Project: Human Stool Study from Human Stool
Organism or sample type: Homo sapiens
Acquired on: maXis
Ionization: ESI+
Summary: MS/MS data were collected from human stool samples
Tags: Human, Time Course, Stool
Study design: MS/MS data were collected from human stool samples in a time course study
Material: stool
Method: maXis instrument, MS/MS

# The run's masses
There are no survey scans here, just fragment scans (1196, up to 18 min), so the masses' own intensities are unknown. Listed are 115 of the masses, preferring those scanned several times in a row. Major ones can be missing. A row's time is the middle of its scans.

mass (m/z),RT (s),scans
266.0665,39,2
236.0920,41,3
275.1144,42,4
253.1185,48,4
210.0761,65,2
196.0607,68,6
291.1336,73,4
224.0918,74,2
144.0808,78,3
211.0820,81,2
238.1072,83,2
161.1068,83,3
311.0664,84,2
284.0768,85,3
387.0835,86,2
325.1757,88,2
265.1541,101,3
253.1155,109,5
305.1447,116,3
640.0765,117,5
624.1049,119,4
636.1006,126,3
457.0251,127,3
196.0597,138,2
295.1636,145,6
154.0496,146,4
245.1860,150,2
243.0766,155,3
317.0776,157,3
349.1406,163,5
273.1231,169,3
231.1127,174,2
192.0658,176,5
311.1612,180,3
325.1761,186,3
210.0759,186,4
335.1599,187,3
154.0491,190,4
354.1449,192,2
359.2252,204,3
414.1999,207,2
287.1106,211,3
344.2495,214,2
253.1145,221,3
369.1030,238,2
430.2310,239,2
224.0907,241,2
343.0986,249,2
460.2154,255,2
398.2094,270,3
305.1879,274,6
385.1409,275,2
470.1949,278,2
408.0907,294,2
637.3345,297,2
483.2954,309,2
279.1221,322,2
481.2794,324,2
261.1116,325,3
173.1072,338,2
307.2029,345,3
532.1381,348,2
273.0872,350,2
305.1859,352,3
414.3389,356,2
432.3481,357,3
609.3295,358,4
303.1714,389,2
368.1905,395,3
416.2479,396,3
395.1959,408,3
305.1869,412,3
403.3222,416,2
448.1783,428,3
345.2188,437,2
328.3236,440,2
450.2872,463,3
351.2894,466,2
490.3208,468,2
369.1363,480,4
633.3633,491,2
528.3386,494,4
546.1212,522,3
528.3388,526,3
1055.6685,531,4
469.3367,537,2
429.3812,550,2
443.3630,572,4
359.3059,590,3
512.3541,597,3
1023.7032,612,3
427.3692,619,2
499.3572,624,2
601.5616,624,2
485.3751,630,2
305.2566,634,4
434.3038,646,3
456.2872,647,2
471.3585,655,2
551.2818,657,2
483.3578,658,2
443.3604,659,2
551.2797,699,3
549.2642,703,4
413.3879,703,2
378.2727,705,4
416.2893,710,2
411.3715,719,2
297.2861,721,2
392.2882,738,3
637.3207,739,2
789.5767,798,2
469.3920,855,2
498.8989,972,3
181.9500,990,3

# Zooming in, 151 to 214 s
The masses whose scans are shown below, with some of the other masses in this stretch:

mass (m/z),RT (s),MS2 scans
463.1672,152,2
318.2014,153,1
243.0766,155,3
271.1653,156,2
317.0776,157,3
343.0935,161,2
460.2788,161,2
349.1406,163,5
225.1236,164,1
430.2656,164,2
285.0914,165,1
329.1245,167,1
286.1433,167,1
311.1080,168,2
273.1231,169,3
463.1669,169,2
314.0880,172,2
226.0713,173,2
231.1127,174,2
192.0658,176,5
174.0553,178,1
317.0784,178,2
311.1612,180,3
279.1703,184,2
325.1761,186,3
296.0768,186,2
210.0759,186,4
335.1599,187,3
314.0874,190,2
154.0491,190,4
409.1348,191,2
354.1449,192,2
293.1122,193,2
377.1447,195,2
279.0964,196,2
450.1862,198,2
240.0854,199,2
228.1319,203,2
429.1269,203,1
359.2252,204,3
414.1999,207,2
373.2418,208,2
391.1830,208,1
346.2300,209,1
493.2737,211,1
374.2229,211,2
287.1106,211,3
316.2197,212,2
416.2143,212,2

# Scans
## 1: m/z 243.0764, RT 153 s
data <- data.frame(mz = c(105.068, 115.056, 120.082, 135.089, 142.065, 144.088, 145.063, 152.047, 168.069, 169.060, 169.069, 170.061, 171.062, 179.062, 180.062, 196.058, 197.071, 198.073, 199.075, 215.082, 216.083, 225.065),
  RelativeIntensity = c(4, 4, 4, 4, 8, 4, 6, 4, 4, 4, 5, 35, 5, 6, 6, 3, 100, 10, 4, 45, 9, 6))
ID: Ion C13H11N2O3+, likely [M+H]+ of C13H10N2O3; structure open.
Fragment ions:
- 115.056 C9H7+ (loss of C4H4N2O3)
- 142.065 C10H8N+ (loss of C3H3NO3)
- 145.063 C10H9O+ (loss of C3H2N2O2)
- 170.061 C11H8NO+ (loss of C2H3NO2)
- 179.062 C12H7N2+ (loss of CH2O2 + H2O)
- 197.071 C12H9N2O+ (loss of CH2O2)
- 215.082 C12H11N2O2+ (loss of CO)
- 225.065 C13H9N2O2+ (loss of H2O)
Chance of each structure for C13H10N2O3 [M+H]+:
- 8% Cc1nc(C(=O)O)cc2c1[nH]c1ccc(O)cc12 (in silico)
- 4% 5-(6-hydroxy-1H-indol-3-yl)-1H-pyrrole-2-carboxylic acid, O=C(O)c1ccc(-c2c[nH]c3cc(O)ccc23)[nH]1
- 3% Cc1nc(C(=O)O)cc2c1[nH]c1cc(O)ccc12 (in silico)
- 3% 5-(4-hydroxy-1H-indol-3-yl)-1H-pyrrole-2-carboxylic acid, O=C(O)c1ccc(-c2c[nH]c3cccc(O)c23)[nH]1
- 82% not listed

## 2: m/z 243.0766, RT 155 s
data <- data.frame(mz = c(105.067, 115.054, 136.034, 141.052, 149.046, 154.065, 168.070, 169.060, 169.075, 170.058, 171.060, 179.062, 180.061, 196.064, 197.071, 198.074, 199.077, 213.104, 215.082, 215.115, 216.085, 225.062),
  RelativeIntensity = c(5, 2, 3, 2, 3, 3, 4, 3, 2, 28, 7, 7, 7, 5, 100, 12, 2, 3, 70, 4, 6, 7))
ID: Ion C13H11N2O3+, likely [M+H]+ of C13H10N2O3; structure open.
Fragment ions:
- 170.058 C11H8NO+ (loss of C2H3NO2)
- 179.062 C12H7N2+ (loss of CH2O2 + H2O)
- 197.071 C12H9N2O+ (loss of CH2O2)
- 215.082 C12H11N2O2+ (loss of CO)
Chance of each structure for C13H10N2O3 [M+H]+:
- 8% Cc1nc(C(=O)O)cc2c1[nH]c1ccc(O)cc12 (in silico)
- 4% 5-(6-hydroxy-1H-indol-3-yl)-1H-pyrrole-2-carboxylic acid, O=C(O)c1ccc(-c2c[nH]c3cc(O)ccc23)[nH]1
- 3% Cc1nc(C(=O)O)cc2c1[nH]c1cc(O)ccc12 (in silico)
- 3% 5-(4-hydroxy-1H-indol-3-yl)-1H-pyrrole-2-carboxylic acid, O=C(O)c1ccc(-c2c[nH]c3cccc(O)c23)[nH]1
- 82% not listed

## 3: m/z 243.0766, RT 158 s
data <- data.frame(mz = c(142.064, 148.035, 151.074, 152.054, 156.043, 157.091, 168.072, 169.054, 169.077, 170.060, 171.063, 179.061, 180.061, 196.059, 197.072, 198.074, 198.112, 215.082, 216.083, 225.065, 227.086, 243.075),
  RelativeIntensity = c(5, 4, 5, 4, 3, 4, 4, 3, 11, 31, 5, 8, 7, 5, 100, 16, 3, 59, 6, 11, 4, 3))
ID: Ion C13H11N2O3+, likely [M+H]+ of C13H10N2O3; structure open.
Fragment ions:
- 142.064 C10H8N+ (loss of C3H3NO3)
- 169.077 C11H9N2+ (loss of C2H2O3)
- 170.060 C11H8NO+ (loss of C2H3NO2)
- 179.061 C12H7N2+ (loss of CH2O2 + H2O)
- 197.072 C12H9N2O+ (loss of CH2O2)
- 215.082 C12H11N2O2+ (loss of CO)
- 225.065 C13H9N2O2+ (loss of H2O)
- 243.075 precursor
Chance of each structure for C13H10N2O3 [M+H]+:
- 8% Cc1nc(C(=O)O)cc2c1[nH]c1ccc(O)cc12 (in silico)
- 4% 5-(6-hydroxy-1H-indol-3-yl)-1H-pyrrole-2-carboxylic acid, O=C(O)c1ccc(-c2c[nH]c3cc(O)ccc23)[nH]1
- 3% Cc1nc(C(=O)O)cc2c1[nH]c1cc(O)ccc12 (in silico)
- 3% 5-(4-hydroxy-1H-indol-3-yl)-1H-pyrrole-2-carboxylic acid, O=C(O)c1ccc(-c2c[nH]c3cccc(O)c23)[nH]1
- 82% not listed

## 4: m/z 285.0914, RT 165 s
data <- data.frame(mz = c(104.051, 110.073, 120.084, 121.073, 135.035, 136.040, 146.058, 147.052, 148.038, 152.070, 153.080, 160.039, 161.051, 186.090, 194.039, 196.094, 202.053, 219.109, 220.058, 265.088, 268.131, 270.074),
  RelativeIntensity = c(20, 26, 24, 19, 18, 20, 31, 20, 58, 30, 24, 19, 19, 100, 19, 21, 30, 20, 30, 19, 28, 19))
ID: Neutral losses: HF to 265.088. Ranked ion formulas (unconfirmed): C12H17N2O4S+ 0.20.

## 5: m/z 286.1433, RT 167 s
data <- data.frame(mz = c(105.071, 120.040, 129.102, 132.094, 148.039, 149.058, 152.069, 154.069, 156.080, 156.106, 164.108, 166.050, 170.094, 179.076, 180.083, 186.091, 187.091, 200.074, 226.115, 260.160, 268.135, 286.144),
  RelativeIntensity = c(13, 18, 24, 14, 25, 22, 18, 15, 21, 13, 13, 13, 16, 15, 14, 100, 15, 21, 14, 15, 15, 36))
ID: Ion formula C17H20NO3+; adduct and structure open.
Fragment ions:
- 105.071 C8H9+ (loss of C9H11NO3)
- 148.039 C8H6NO2+ (loss of C9H14O)
- 149.058 C9H9O2+ (loss of C8H11NO)
- 152.069 C8H10NO2+ (loss of C9H10O)
- 156.080 C11H10N+ (loss of C6H10O3)
- 164.108 C10H14NO+ (loss of C7H6O2)
- 166.050 C8H8NO3+ (loss of C9H12)
- 180.083 C13H10N+ (loss of C4H10O3)
- 186.091 C12H12NO+ (loss of C5H8O2)
- 268.135 C17H18NO2+ (loss of H2O)
- 286.144 precursor

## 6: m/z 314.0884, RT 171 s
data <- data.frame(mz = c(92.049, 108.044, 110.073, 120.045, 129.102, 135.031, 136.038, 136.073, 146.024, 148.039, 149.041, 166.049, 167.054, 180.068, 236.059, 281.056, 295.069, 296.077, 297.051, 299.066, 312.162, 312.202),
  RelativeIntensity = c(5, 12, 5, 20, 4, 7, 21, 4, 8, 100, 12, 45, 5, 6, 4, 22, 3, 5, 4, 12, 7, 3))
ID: Ion C13H16NO8+, likely [M+H]+ of C13H15NO8; structure open.
Fragment ions:
- 92.049 C6H6N+
- 108.044 C6H6NO+
- 120.045 C7H6NO+ (loss of C6H10O7)
- 136.038 C7H6NO2+ (loss of C6H10O6)
- 148.039 C8H6NO2+ (loss of C5H10O6)
- 166.049 C8H8NO3+ (loss of C5H8O5)
- 180.068 C9H10NO3+ (loss of C4H6O5)
- 296.077 C13H14NO7+ (loss of H2O)
Chance of each structure for C13H15NO8 [M+H]+:
- 17% CC(O)(CC(Nc1cc(C(=O)O)ccc1O)C(=O)O)C(=O)O
- 3% O=CC(O)C(O)C(O)C(=O)CNc1c(O)cccc1C(=O)O (in silico)
- 80% not listed

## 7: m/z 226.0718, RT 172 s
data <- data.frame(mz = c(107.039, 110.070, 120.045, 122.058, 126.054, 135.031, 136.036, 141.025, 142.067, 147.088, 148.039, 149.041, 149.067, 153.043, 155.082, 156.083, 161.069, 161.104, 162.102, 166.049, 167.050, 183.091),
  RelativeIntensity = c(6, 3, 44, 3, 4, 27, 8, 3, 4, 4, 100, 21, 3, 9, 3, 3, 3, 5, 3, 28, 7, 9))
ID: Ion C10H12NO5+, likely [M+H]+ of C10H11NO5; structure open.
Fragment ions:
- 120.045 C7H6NO+ (loss of C3H6O4)
- 126.054 C6H8NO2+ (loss of C4H4O3)
- 148.039 C8H6NO2+ (loss of C2H6O3)
- 166.049 C8H8NO3+ (loss of C2H4O2)
Chance of each structure for C10H11NO5 [M+H]+:
- 17% O=C(O)CCNc1cc(C(=O)O)ccc1O (in silico)
- 83% not listed

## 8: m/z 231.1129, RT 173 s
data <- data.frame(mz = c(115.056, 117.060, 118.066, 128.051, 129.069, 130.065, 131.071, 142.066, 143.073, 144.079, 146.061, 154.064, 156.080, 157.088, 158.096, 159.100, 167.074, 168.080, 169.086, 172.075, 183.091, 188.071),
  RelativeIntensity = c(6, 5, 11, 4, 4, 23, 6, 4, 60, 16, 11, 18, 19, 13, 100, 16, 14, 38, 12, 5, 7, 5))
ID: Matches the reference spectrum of Tetrahydroharman-3-carboxylic acid. Formula C13H14N2O2, ion [M+H]+, structure CC1NC(C(=O)O)Cc2c1[nH]c1ccccc21. Belongs to Alkaloids and derivatives / Harmala alkaloids.
Fragment ions:
- 115.056 C9H7+ (loss of C4H8N2O2)
- 118.066 C8H8N+ (loss of C5H7NO2)
- 128.051 C9H6N+ (loss of C4H9NO2)
- 129.069 C10H9+ (loss of C3H6N2O2)
- 130.065 C9H8N+ indolylmethyl (quinolinium)
- 142.066 C10H8N+ (loss of C3H7NO2)
- 146.061 C9H8NO+ (loss of C4H7NO)
- 154.064 C11H8N+ (loss of C2H7NO2)
- 156.080 C11H10N+ (loss of C2H5NO2)
- 158.096 C11H12N+ (loss of C2H3NO2)
- 168.080 C12H10N+ (loss of CH5NO2)

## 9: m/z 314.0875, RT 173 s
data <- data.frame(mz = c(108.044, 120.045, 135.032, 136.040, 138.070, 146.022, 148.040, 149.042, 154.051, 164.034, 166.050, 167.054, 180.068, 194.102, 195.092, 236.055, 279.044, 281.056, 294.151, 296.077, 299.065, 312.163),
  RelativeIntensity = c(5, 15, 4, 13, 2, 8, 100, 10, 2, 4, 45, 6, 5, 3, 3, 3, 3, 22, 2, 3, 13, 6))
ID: Ion C13H16NO8+, likely [M+H]+ of C13H15NO8; structure open.
Fragment ions:
- 108.044 C6H6NO+
- 120.045 C7H6NO+ (loss of C6H10O7)
- 136.040 C7H6NO2+ (loss of C6H10O6)
- 148.040 C8H6NO2+ (loss of C5H10O6)
- 164.034 C8H6NO3+ (loss of C5H10O5)
- 166.050 C8H8NO3+ (loss of C5H8O5)
- 180.068 C9H10NO3+ (loss of C4H6O5)
Chance of each structure for C13H15NO8 [M+H]+:
- 17% CC(O)(CC(Nc1cc(C(=O)O)ccc1O)C(=O)O)C(=O)O
- 3% O=CC(O)C(O)C(O)C(=O)CNc1c(O)cccc1C(=O)O (in silico)
- 80% not listed

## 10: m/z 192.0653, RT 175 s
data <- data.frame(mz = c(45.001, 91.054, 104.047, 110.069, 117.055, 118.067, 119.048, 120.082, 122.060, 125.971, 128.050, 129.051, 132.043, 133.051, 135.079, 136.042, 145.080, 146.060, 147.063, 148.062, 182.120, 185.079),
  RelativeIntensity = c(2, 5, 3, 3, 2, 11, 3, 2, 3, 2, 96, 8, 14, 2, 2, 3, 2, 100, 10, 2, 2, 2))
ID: Putatively (2-oxo-2,3-dihydro-1H-indol-3-yl)acetic acid (C10H9NO3, [M+H]+): O=C(O)CC1C(O)=Nc2ccccc21 Ambiguous: 2-oxo-1,2,3,4-tetrahydroquinoline-4-carboxylic acid (O=C1CC(C(=O)O)c2ccccc2N1) fits too. (Indoles and derivatives).
Fragment ions:
- 91.054 C7H7+ (loss of C3H3NO3)
- 128.050 C9H6N+ (loss of CH2O2 + H2O)
- 132.043 C8H6NO+ (loss of C2H4O2)
- 146.060 C9H8NO+ (loss of CH2O2)

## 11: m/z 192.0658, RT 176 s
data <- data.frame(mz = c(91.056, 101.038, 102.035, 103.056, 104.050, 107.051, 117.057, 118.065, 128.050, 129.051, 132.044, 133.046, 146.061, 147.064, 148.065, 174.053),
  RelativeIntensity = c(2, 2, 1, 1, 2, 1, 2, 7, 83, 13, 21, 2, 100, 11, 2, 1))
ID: C10H9NO3, seen as [M+H]+. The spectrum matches (2-oxo-2,3-dihydro-1H-indol-3-yl)acetic acid, O=C(O)CC1C(O)=Nc2ccccc21 (MSI level 2).
Fragment ions:
- 91.056 C7H7+ benzyl/tropylium
- 101.038 C8H5+ (loss of C2H5NO3)
- 104.050 C7H6N+ (loss of C3H4O3)
- 118.065 C8H8N+ (loss of C2H2O3)
- 128.050 C9H6N+ (loss of CH2O2 + H2O)
- 132.044 C8H6NO+ from *C1C(O)=Nc2ccccc21
- 146.061 C9H8NO+ (loss of CH2O2)

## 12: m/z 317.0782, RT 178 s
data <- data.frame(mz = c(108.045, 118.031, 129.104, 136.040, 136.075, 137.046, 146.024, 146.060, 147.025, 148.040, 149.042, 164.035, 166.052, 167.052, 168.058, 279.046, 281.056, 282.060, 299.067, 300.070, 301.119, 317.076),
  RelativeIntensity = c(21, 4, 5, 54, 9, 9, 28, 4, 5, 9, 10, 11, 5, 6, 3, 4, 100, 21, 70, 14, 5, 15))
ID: Ion C15H13N2O6+, likely [M+H]+ of C15H12N2O6; structure open. Class: Benzene and substituted derivatives.
Fragment ions:
- 108.045 C6H6NO+
- 136.040 C7H6NO2+ (loss of C8H7NO4)
- 148.040 C8H6NO2+ (loss of C7H7NO4)
- 164.035 C8H6NO3+ (loss of C7H7NO3)
- 281.056 C15H9N2O4+ (loss of 2 H2O)
- 299.067 C15H11N2O5+ (loss of H2O)
- 317.076 precursor

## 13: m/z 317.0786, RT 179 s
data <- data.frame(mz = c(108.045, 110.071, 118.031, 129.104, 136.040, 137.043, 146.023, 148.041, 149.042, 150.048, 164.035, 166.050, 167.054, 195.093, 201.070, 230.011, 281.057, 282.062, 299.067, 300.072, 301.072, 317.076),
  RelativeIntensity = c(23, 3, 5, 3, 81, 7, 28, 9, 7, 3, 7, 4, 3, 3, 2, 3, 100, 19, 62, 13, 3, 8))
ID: Ion C15H13N2O6+, likely [M+H]+ of C15H12N2O6; structure open.
Fragment ions:
- 108.045 C6H6NO+
- 118.031 C7H4NO+ (loss of C8H9NO5)
- 136.040 C7H6NO2+ (loss of C8H7NO4)
- 148.041 C8H6NO2+ (loss of C7H7NO4)
- 164.035 C8H6NO3+ (loss of C7H7NO3)
- 166.050 C8H8NO3+ (loss of C7H5NO3)
- 281.057 C15H9N2O4+ (loss of 2 H2O)
- 299.067 C15H11N2O5+ (loss of H2O)
- 317.076 precursor

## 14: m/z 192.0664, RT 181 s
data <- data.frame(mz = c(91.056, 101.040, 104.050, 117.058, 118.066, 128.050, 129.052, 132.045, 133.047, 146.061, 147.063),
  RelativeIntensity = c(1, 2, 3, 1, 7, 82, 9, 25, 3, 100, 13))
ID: [M+H]+, C10H9NO3, OC(=O)CC1C(O)=Nc2ccccc21, (2-oxo-2,3-dihydro-1H-indol-3-yl)acetic acid [level 2].
Fragment ions:
- 91.056 C7H7+ benzyl/tropylium
- 104.050 C7H6N+ (loss of C3H4O3)
- 118.066 C8H8N+ (loss of C2H2O3)
- 128.050 C9H6N+ (loss of CH2O2 + H2O)
- 132.045 C8H6NO+ from *C1C(O)=Nc2ccccc21
- 146.061 C9H8NO+ (loss of CH2O2)

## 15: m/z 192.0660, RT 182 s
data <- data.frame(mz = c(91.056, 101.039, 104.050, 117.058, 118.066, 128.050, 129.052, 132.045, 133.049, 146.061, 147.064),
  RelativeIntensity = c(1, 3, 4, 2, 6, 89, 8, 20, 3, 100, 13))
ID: Level 2: (2-oxo-2,3-dihydro-1H-indol-3-yl)acetic acid | C10H9NO3 | [M+H]+ | O=C(O)CC1C(O)=Nc2ccccc21. Belongs to Organoheterocyclic compounds > Indoles and derivatives.
Fragment ions:
- 91.056 C7H7+ benzyl/tropylium
- 101.039 C8H5+ (loss of C2H5NO3)
- 104.050 C7H6N+ (loss of C3H4O3)
- 118.066 C8H8N+ (loss of C2H2O3)
- 128.050 C9H6N+ (loss of CH2O2 + H2O)
- 132.045 C8H6NO+ from *C1C(O)=Nc2ccccc21
- 146.061 C9H8NO+ (loss of CH2O2)

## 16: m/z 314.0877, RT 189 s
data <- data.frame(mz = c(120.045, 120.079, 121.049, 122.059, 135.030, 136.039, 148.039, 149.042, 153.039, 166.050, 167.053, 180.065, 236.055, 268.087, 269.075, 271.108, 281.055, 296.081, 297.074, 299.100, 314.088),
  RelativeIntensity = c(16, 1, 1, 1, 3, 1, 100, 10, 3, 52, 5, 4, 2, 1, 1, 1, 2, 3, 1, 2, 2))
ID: Ion C13H16NO8+, likely [M+H]+ of C13H15NO8; structure open.
Fragment ions:
- 120.045 C7H6NO+ (loss of C6H10O7)
- 148.039 C8H6NO2+ (loss of C5H10O6)
- 166.050 C8H8NO3+ (loss of C5H8O5)
- 314.088 precursor

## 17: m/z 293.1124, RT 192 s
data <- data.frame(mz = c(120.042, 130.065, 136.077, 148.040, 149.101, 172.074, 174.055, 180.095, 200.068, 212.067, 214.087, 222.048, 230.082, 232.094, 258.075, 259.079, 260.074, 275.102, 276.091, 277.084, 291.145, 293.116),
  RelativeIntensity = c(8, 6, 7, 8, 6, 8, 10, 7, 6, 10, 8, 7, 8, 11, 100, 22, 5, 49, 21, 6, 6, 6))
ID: Ion formula C14H17N2O5+; adduct and structure open.
Fragment ions:
- 130.065 C9H8N+ (loss of C5H9NO5)
- 136.077 C8H10NO+ (loss of C6H7NO4)
- 148.040 C8H6NO2+ (loss of C6H11NO3)
- 172.074 C11H10NO+ (loss of C3H7NO4)
- 174.055 C10H8NO2+ (loss of C4H9NO3)
- 214.087 C13H12NO2+ (loss of CH5NO3)
- 230.082 C13H12NO3+ (loss of CH5NO2)
- 258.075 C14H12NO4+ (loss of H2O + NH3)
- 275.102 C14H15N2O4+ (loss of H2O)
- 277.084 C13H13N2O5+ (loss of CH4)
- 293.116 precursor

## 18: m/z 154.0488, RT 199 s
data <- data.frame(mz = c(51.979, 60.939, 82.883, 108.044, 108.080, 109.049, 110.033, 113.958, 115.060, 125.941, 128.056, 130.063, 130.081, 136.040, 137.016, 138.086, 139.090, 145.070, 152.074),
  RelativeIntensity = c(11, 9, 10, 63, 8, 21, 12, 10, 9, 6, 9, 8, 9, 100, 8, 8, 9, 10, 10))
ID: Ion C7H8NO3+, likely [M+H]+ of C7H7NO3; structure open.
Fragment ions:
- 108.044 C6H6NO+ (loss of CH2O2)
- 136.040 C7H6NO2+ (loss of H2O)

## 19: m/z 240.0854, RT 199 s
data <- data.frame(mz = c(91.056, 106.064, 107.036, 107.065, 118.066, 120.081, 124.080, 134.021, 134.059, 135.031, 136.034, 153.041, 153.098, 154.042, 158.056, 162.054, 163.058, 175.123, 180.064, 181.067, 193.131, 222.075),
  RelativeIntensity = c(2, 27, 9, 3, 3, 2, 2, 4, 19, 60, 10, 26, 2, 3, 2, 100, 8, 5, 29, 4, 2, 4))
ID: Ion formula C11H14NO5+; adduct and structure open. Class: Carboxylic acids and derivatives.
Fragment ions:
- 106.064 C7H8N+ (loss of C4H6O5)
- 134.059 C8H8NO+ (loss of C3H6O4)
- 135.031 C4H7O5+ (loss of C7H7N)
- 162.054 C9H8NO2+ (loss of C2H6O3)
- 180.064 C9H10NO3+ (loss of C2H4O2)

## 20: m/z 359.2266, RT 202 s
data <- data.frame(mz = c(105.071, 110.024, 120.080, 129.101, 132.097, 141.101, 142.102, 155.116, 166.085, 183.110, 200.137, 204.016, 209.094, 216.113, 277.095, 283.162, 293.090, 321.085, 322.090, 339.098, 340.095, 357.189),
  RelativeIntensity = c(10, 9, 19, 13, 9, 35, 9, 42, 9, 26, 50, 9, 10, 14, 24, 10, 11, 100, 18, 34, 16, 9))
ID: Best ion formula, uncertain: C16H31N4O5+. A better scan would help confirm this.

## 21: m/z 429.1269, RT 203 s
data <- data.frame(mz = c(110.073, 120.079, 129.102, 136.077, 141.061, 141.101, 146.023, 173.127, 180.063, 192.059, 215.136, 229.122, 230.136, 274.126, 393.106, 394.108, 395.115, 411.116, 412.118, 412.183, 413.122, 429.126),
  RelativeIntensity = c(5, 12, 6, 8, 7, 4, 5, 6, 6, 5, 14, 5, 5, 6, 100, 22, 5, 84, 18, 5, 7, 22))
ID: Neutral losses: H2O to 411.116, 2 H2O to 393.106.

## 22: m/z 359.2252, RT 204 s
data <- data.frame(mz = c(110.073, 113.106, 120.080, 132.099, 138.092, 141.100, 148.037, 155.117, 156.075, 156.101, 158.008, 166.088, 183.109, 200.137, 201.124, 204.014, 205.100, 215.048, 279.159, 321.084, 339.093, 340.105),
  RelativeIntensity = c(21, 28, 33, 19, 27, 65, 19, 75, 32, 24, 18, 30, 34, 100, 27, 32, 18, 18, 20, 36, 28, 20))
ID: Ion C16H31N4O5+, likely [M+H]+ of C16H30N4O5; structure open. A better scan would help confirm this.
Fragment ions:
- 113.106 C6H13N2+
- 120.080 C8H10N+
- 138.092 C8H12NO+
- 155.117 C8H15N2O+
- 156.075 C6H10N3O2+
- 158.008 C5H4NO5+
- 166.088 C9H12NO2+ (loss of C7H19N3O3)
- 183.109 C4H15N4O4+ (loss of C12H16O)
- 201.124 C9H17N2O3+ (loss of C7H14N2O2)

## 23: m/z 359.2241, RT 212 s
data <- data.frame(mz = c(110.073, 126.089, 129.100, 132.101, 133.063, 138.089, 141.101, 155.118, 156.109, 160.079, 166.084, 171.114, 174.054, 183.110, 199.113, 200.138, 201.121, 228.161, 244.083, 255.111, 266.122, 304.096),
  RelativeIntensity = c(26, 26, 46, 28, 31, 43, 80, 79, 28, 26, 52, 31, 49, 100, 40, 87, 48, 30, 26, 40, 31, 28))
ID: Best ion formula, uncertain: C16H31N4O5+. A better scan would help confirm this.
Fragment ions:
- 132.101 C6H14NO2+
- 138.089 C3H12N3O3+
- 141.101 C7H13N2O+
- 155.118 C8H15N2O+
- 171.114 C8H15N2O2+ (loss of C8H16N2O3)
- 183.110 C4H15N4O4+ (loss of C12H16O)
- 199.113 C14H15O+
- 200.138 C9H18N3O2+ (loss of C7H13NO3)
- 228.161 C12H22NO3+ (loss of C4H9N3O2)

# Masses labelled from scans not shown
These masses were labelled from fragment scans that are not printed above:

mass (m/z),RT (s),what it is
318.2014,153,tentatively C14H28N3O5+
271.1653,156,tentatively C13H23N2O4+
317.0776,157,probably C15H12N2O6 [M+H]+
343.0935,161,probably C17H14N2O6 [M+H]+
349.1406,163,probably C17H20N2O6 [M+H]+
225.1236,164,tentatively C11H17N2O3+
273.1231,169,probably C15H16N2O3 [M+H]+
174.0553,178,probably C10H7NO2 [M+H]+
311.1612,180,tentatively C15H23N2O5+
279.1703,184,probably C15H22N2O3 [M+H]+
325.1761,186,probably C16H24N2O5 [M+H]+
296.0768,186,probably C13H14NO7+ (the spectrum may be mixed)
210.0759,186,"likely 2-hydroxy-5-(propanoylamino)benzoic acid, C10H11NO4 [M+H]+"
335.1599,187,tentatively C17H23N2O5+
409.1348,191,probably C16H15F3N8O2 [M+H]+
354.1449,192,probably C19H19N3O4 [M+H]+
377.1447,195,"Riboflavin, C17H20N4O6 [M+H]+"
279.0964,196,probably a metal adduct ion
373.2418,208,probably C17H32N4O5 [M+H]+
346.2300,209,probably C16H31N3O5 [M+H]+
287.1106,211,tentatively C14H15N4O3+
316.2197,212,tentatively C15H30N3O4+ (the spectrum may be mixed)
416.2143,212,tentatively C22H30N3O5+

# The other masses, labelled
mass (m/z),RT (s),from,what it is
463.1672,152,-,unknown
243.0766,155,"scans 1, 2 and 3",probably C13H10N2O3 [M+H]+
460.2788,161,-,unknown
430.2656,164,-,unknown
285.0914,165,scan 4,unknown
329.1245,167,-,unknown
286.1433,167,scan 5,C17H20NO3+
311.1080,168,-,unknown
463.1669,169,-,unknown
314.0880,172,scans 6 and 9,probably C13H15NO8 [M+H]+
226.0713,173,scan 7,probably C10H11NO5 [M+H]+
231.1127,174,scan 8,"putatively Tetrahydroharman-3-carboxylic acid, C13H14N2O2 [M+H]+"
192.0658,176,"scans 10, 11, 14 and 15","putatively (2-oxo-2,3-dihydro-1H-indol-3-yl)acetic acid or an isomer, C10H9NO3 [M+H]+"
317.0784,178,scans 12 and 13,probably C15H12N2O6 [M+H]+
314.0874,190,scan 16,probably C13H15NO8 [M+H]+
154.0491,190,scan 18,probably C7H7NO3 [M+H]+
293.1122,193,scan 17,C14H17N2O5+
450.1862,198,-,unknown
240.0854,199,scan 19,C11H14NO5+
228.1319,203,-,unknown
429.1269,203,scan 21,unknown
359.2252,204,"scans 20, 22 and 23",probably C16H30N4O5 [M+H]+
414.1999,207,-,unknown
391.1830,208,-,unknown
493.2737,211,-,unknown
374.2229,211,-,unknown